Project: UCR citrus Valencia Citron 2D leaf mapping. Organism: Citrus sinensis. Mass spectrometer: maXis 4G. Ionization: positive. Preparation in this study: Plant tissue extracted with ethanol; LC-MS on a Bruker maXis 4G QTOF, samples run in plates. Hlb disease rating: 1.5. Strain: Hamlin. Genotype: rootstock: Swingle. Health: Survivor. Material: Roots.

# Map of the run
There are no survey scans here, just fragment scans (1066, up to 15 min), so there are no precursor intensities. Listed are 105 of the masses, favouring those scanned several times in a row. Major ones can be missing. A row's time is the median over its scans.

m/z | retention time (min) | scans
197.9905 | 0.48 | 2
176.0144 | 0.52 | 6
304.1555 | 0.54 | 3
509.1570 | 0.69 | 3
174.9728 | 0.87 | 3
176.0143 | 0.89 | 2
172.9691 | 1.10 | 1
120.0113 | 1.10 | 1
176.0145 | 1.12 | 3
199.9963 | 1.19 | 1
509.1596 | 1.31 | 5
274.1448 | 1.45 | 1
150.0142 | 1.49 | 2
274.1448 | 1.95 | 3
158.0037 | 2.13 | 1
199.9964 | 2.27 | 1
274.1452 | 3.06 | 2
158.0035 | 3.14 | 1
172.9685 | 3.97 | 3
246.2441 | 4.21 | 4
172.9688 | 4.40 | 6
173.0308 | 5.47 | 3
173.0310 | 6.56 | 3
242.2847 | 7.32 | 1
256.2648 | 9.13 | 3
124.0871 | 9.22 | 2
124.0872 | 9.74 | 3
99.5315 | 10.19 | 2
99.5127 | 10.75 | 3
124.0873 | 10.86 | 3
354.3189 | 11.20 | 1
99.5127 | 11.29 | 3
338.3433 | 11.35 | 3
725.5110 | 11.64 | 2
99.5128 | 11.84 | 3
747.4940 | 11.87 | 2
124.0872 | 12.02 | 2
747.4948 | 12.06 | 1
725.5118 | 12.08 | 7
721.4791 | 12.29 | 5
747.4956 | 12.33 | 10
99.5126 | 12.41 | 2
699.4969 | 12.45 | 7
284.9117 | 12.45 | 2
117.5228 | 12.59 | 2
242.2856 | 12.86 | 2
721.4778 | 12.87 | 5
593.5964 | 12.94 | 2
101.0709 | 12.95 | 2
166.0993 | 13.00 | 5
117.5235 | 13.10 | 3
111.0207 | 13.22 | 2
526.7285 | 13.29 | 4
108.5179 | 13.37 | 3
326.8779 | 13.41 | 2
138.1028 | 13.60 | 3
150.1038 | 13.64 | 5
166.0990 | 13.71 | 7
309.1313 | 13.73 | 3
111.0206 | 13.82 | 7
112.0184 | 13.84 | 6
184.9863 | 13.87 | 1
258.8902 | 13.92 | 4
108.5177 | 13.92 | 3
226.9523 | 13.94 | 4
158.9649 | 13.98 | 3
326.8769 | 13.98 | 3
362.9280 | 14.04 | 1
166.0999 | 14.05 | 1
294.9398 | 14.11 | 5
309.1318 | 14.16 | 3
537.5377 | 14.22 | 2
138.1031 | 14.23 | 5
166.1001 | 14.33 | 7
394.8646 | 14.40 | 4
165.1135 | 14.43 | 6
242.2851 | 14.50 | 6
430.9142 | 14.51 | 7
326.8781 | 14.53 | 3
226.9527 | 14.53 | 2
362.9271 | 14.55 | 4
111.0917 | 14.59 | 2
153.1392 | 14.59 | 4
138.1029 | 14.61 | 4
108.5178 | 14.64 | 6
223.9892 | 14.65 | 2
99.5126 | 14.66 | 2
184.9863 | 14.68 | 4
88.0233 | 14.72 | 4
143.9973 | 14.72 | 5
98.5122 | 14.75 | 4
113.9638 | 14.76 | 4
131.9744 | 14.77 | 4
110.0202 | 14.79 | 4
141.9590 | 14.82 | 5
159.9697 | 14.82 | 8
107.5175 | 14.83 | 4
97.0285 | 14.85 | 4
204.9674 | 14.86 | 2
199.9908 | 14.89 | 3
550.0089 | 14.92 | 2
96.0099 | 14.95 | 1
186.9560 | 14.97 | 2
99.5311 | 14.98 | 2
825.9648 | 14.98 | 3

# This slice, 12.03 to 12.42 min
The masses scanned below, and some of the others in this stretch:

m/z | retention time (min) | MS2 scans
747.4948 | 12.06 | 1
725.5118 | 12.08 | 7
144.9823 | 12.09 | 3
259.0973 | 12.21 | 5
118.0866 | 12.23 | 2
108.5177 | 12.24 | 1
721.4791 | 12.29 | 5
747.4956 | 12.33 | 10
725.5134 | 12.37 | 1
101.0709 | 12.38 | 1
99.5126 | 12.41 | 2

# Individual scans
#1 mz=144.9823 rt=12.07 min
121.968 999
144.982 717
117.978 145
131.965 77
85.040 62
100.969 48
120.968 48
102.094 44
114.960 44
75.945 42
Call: Best ion formula, uncertain: C5H2N2NaS+. A better scan would help confirm this. Some main peaks are unassigned, so the spectrum may be mixed.

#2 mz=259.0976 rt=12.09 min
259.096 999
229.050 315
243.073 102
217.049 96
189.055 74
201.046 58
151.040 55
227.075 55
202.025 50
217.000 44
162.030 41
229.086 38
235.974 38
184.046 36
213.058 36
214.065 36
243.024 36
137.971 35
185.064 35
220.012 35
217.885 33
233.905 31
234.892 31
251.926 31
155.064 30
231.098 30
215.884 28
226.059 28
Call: Best ion formula, uncertain: C15H15O4+.

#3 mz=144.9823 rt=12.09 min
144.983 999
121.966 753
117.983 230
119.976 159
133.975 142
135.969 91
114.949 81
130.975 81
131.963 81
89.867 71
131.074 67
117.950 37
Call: Likely inorganic or metal-containing ion. Confidence 0.80.

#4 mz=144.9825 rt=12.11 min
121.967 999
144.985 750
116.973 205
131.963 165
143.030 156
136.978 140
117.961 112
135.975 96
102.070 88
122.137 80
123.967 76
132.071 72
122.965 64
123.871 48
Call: Likely inorganic or metal-containing ion. Confidence 0.80.

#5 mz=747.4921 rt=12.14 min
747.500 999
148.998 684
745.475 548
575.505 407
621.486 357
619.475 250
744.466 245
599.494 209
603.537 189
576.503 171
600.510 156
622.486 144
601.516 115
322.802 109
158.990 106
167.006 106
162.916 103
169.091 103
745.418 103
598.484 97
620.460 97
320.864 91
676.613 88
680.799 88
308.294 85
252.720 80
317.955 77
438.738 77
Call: Ion C41H73NaO8P+, likely [M+Na]+ of C41H73O8P; structure open. Confidence 0.74.
Possible structures for C41H73O8P [M+Na]+ (probability): CCCCCC=CCC=CCC=CCC=CCCCC(=O)OC(COC(=O)CCCCCCCCCCCCCCC)COP(=O)(O)OCC, p=0.38; CCC=CCC=CCC=CCC=CCCC(=O)OC(COC(=O)CCCCCCCCCCCCCCCCCCC)COP(=O)(O)OCC, p=0.06; CCCCC=CCCCCCCCC(=O)OCC(COP(=O)(O)OCC)OC(=O)CCCCCCCCC=CCC=CCC=CCCCCC, p=0.04; something else, p=0.52

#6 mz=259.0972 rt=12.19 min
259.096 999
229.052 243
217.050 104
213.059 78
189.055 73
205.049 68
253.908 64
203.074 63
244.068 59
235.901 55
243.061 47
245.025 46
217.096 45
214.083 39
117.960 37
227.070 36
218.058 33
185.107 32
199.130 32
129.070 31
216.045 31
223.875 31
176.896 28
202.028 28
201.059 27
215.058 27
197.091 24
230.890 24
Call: Best ion formula, uncertain: C15H15O4+.

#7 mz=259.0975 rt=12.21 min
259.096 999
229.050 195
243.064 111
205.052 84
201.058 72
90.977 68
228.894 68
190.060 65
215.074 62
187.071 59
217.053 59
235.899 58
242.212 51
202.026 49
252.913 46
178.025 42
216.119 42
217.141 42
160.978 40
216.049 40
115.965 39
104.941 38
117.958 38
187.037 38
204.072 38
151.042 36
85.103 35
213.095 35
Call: Best ion formula, uncertain: C15H15O4+.

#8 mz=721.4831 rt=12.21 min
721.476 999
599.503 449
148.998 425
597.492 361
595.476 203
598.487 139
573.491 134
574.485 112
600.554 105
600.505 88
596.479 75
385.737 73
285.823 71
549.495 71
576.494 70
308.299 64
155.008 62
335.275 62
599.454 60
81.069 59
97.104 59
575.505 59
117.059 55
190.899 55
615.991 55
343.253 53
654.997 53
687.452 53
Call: Best ion formula, uncertain: C39H71NaO8P+. Another ion of the same compound would help confirm this.

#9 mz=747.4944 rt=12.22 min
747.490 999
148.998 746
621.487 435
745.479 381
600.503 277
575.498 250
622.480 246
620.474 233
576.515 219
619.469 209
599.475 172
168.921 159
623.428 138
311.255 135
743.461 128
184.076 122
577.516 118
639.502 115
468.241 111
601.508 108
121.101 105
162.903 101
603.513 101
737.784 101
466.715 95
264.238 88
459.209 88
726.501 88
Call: Tentatively the lipid PA 38:4 (C41H73O8P, [M+Na]+). Another ion of the same compound would help confirm this. Confidence 0.67.
Peak assignments: m/z 121.101 C9H13+; m/z 148.998 C2H7NaO4P+; m/z 459.209 C20H37NaO8P+; m/z 747.490 precursor

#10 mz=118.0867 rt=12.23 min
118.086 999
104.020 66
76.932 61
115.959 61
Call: The ion is C5H12NO2+.

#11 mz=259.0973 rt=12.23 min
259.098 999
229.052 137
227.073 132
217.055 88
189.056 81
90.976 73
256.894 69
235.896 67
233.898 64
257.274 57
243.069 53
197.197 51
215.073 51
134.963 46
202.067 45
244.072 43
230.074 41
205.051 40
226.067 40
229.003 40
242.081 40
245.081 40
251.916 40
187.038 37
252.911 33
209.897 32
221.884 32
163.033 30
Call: The ion is C15H15O4+. A better scan would help confirm this.

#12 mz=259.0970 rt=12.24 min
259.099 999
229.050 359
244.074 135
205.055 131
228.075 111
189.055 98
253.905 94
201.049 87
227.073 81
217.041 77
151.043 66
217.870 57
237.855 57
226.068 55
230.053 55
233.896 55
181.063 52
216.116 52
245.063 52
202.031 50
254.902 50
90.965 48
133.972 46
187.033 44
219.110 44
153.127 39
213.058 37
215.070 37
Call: The ion is C15H15O4+.

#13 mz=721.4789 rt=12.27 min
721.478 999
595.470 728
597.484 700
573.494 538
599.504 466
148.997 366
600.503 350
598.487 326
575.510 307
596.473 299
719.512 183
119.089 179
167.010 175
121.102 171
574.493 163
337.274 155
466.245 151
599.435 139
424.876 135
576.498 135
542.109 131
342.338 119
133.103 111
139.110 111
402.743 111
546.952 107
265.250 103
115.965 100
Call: Tentatively the lipid PA 36:3 (C39H71O8P, [M+Na]+). Another ion of the same compound would help confirm this. Confidence 0.69.
Peak assignments: m/z 121.102 C9H13+; m/z 148.997 C2H7NaO4P+; m/z 265.250 C16H34NaO+; m/z 337.274 C21H37O3+; m/z 597.484 C37H66NaO4+; m/z 599.504 C37H68NaO4+; m/z 721.478 precursor

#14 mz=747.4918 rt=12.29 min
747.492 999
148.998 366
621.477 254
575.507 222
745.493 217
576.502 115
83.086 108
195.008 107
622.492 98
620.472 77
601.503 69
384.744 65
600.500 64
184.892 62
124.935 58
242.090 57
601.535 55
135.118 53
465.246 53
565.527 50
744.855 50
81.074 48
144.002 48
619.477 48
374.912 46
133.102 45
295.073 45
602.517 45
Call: Best ion formula, uncertain: C41H73NaO8P+. A better scan would help confirm this. Confidence 0.67.
Peak assignments: m/z 83.086 C6H11+; m/z 133.102 C10H13+; m/z 135.118 C10H15+; m/z 565.527 C38H70NaO+; m/z 575.507 C37H67O4+; m/z 619.477 C36H69NaO4P+; m/z 747.492 precursor
Possible structures for C41H73O8P [M+Na]+ (probability): CCCCCC=CCC=CCC=CCC=CCCCC(=O)OC(COC(=O)CCCCCCCCCCCCCCC)COP(=O)(O)OCC, p=0.24; CCC=CCC=CCC=CCC=CCCC(=O)OC(COC(=O)CCCCCCCCCCCCCCCCCCC)COP(=O)(O)OCC, p=0.04; something else, p=0.72

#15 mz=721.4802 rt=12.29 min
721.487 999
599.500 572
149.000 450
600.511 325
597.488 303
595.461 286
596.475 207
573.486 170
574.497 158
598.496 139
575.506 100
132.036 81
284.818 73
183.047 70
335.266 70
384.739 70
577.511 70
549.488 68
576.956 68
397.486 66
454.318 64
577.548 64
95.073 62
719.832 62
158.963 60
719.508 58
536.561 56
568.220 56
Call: Unknown.

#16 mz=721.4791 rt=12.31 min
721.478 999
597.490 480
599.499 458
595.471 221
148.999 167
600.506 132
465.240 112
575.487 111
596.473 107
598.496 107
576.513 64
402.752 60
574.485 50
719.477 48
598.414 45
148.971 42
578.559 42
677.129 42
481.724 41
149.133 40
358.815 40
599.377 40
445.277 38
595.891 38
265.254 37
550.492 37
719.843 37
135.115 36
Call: Best ion formula, uncertain: C39H71NaO8P+. Another ion of the same compound would help confirm this. Confidence 0.78.
Peak assignments: m/z 149.133 C11H17+; m/z 265.254 C18H33O+; m/z 465.240 C23H39NaO6P+; m/z 599.499 C37H68NaO4+

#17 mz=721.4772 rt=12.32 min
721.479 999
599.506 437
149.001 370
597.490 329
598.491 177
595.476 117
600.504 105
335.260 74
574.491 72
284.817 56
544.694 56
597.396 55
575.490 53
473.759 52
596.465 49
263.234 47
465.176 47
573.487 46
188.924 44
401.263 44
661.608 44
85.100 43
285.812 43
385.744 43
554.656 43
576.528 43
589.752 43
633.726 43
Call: Ion C39H71NaO8P+, likely [M+Na]+ of C39H71O8P; structure open. Another ion of the same compound would help confirm this. Confidence 0.75.
Peak assignments: m/z 85.100 C6H13+; m/z 263.234 C16H32NaO+; m/z 335.260 C21H35O3+; m/z 597.396 C33H58O7P+; m/z 597.490 C37H66NaO4+; m/z 599.506 C37H68NaO4+

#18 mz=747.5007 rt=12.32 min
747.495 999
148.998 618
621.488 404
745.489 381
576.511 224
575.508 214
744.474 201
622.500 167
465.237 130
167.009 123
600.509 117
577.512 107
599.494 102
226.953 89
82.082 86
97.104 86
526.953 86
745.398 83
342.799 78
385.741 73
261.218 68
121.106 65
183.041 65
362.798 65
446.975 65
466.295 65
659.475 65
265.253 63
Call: Best ion formula, uncertain: C41H73NaO8P+. A better scan would help confirm this. Confidence 0.59.
Peak assignments: m/z 261.218 C16H30NaO+; m/z 265.253 C18H33O+; m/z 575.508 C37H67O4+; m/z 747.495 precursor
Possible structures for C41H73O8P [M+Na]+ (probability): CCCCCC=CCC=CCC=CCC=CCCCC(=O)OC(COC(=O)CCCCCCCCCCCCCCC)COP(=O)(O)OCC, p=0.16; CCC=CCC=CCC=CCC=CCCC(=O)OC(COC(=O)CCCCCCCCCCCCCCCCCCC)COP(=O)(O)OCC, p=0.10; something else, p=0.74

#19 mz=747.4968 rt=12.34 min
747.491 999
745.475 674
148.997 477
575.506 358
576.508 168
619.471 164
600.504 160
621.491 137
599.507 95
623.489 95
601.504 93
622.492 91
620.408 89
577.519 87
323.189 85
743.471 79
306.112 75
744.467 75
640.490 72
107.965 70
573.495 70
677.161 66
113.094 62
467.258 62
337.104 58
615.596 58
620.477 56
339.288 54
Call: Best ion formula, uncertain: C41H73NaO8P+. A better scan would help confirm this. Confidence 0.70.
Peak assignments: m/z 148.997 C2H7NaO4P+; m/z 575.506 C37H67O4+; m/z 599.507 C39H67O4+; m/z 747.491 precursor
Possible structures for C41H73O8P [M+Na]+ (probability): CCCCCC=CCC=CCC=CCC=CCCCC(=O)OC(COC(=O)CCCCCCCCCCCCCCC)COP(=O)(O)OCC, p=0.24; CCC=CCC=CCC=CCC=CCCC(=O)OC(COC(=O)CCCCCCCCCCCCCCCCCCC)COP(=O)(O)OCC, p=0.04; something else, p=0.72

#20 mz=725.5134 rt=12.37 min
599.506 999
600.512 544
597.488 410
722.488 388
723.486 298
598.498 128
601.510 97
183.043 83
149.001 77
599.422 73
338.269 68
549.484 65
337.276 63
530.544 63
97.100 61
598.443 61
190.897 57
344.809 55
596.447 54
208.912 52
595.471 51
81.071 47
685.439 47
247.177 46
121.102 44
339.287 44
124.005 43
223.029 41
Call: Appears at about the same time as scan 9, and the two masses fit one molecule, C41H73O8P, as [M+Na]+ there and [M+H]+ here. From this scan alone: [M+H]+ of C41H73O8P; probably CCCCCC=CCC=CCCCCCCCC(=O)OCC(COP(=O)(O)OCC)OC(=O)CCCCCCCC=CCC=CCCCCC or a near isomer. Confidence 0.74.
Peak assignments: m/z 81.071 C6H9+; m/z 97.100 C7H13+; m/z 121.102 C9H13+; m/z 337.276 C21H37O3+; m/z 339.287 C21H39O3+; m/z 549.484 C35H65O4+; m/z 599.506 C39H67O4+
Possible structures for C41H73O8P [M+H]+ (probability): CCCCCC=CCC=CCCCCCCCC(=O)OCC(COP(=O)(O)OCC)OC(=O)CCCCCCCC=CCC=CCCCCC, p=0.15; CCC=CCC=CCC=CCCCCCCCC(=O)OC(COC(=O)CCCCCCCC=CCCCCCCCC)COP(=O)(O)OCC, p=0.10; CCCCC=CCCCCCCCC(=O)OCC(COP(=O)(O)OCC)OC(=O)CCCCCCCCC=CCC=CCC=CCCCCC, p=0.06; CCCC=CCC=CCCCCCCCC(=O)OCC(COP(=O)(O)OCC)OC(=O)CCCCCCCCCC=CCC=CCCCCC, p=0.06; CCCCC=CCC=CCCCCCCCC(=O)OCC(COP(=O)(O)OCC)OC(=O)CCCCCCCC=CCC=CCCCCCC, p=0.05; something else, p=0.58

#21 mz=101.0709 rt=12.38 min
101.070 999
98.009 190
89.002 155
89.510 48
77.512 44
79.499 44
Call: Best ion formula, uncertain: C4H9N2O+. A better scan would help confirm this.

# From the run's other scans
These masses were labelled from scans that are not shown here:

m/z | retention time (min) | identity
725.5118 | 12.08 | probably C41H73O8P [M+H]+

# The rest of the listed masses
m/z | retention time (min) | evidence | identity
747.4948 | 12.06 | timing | probably [M+Na]+ of the molecule that gives 725.5118 (C41H73O8P)
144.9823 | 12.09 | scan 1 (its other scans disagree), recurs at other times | tentatively C5H2N2NaS+ (the spectrum may be mixed) (perhaps background, or a peak's tail)
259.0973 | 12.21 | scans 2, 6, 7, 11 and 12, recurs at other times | tentatively C15H15O4+ (perhaps background, or a peak's tail)
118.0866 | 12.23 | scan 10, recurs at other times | probably C5H12NO2+ (perhaps background, or a peak's tail)
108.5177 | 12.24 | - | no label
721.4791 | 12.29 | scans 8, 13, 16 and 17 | tentatively PA 36:3, C39H71O8P [M+Na]+
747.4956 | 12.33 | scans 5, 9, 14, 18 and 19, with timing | probably [M+Na]+ of the molecule that gives 725.5134 (C41H73O8P)
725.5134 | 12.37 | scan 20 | likely CCCCCC=CCC=CCCCCCCCC(=O)OCC(COP(=O)(O)OCC)OC(=O)CCCCCCCC=CCC=CCCCCC or an isomer, C41H73O8P [M+H]+
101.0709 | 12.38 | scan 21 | tentatively C4H9N2O+
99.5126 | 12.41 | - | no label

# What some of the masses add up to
- At 12.08 min, 2 masses probably come from one molecule, C41H73O8P: 725.5118 [M+H]+ and 747.4948 [M+Na]+.
- At 12.37 min, 2 masses probably come from one molecule, likely CCCCCC=CCC=CCCCCCCCC(=O)OCC(COP(=O)(O)OCC)OC(=O)CCCCCCCC=CCC=CCCCCC or an isomer (C41H73O8P): 725.5134 [M+H]+ and 747.4956 [M+Na]+.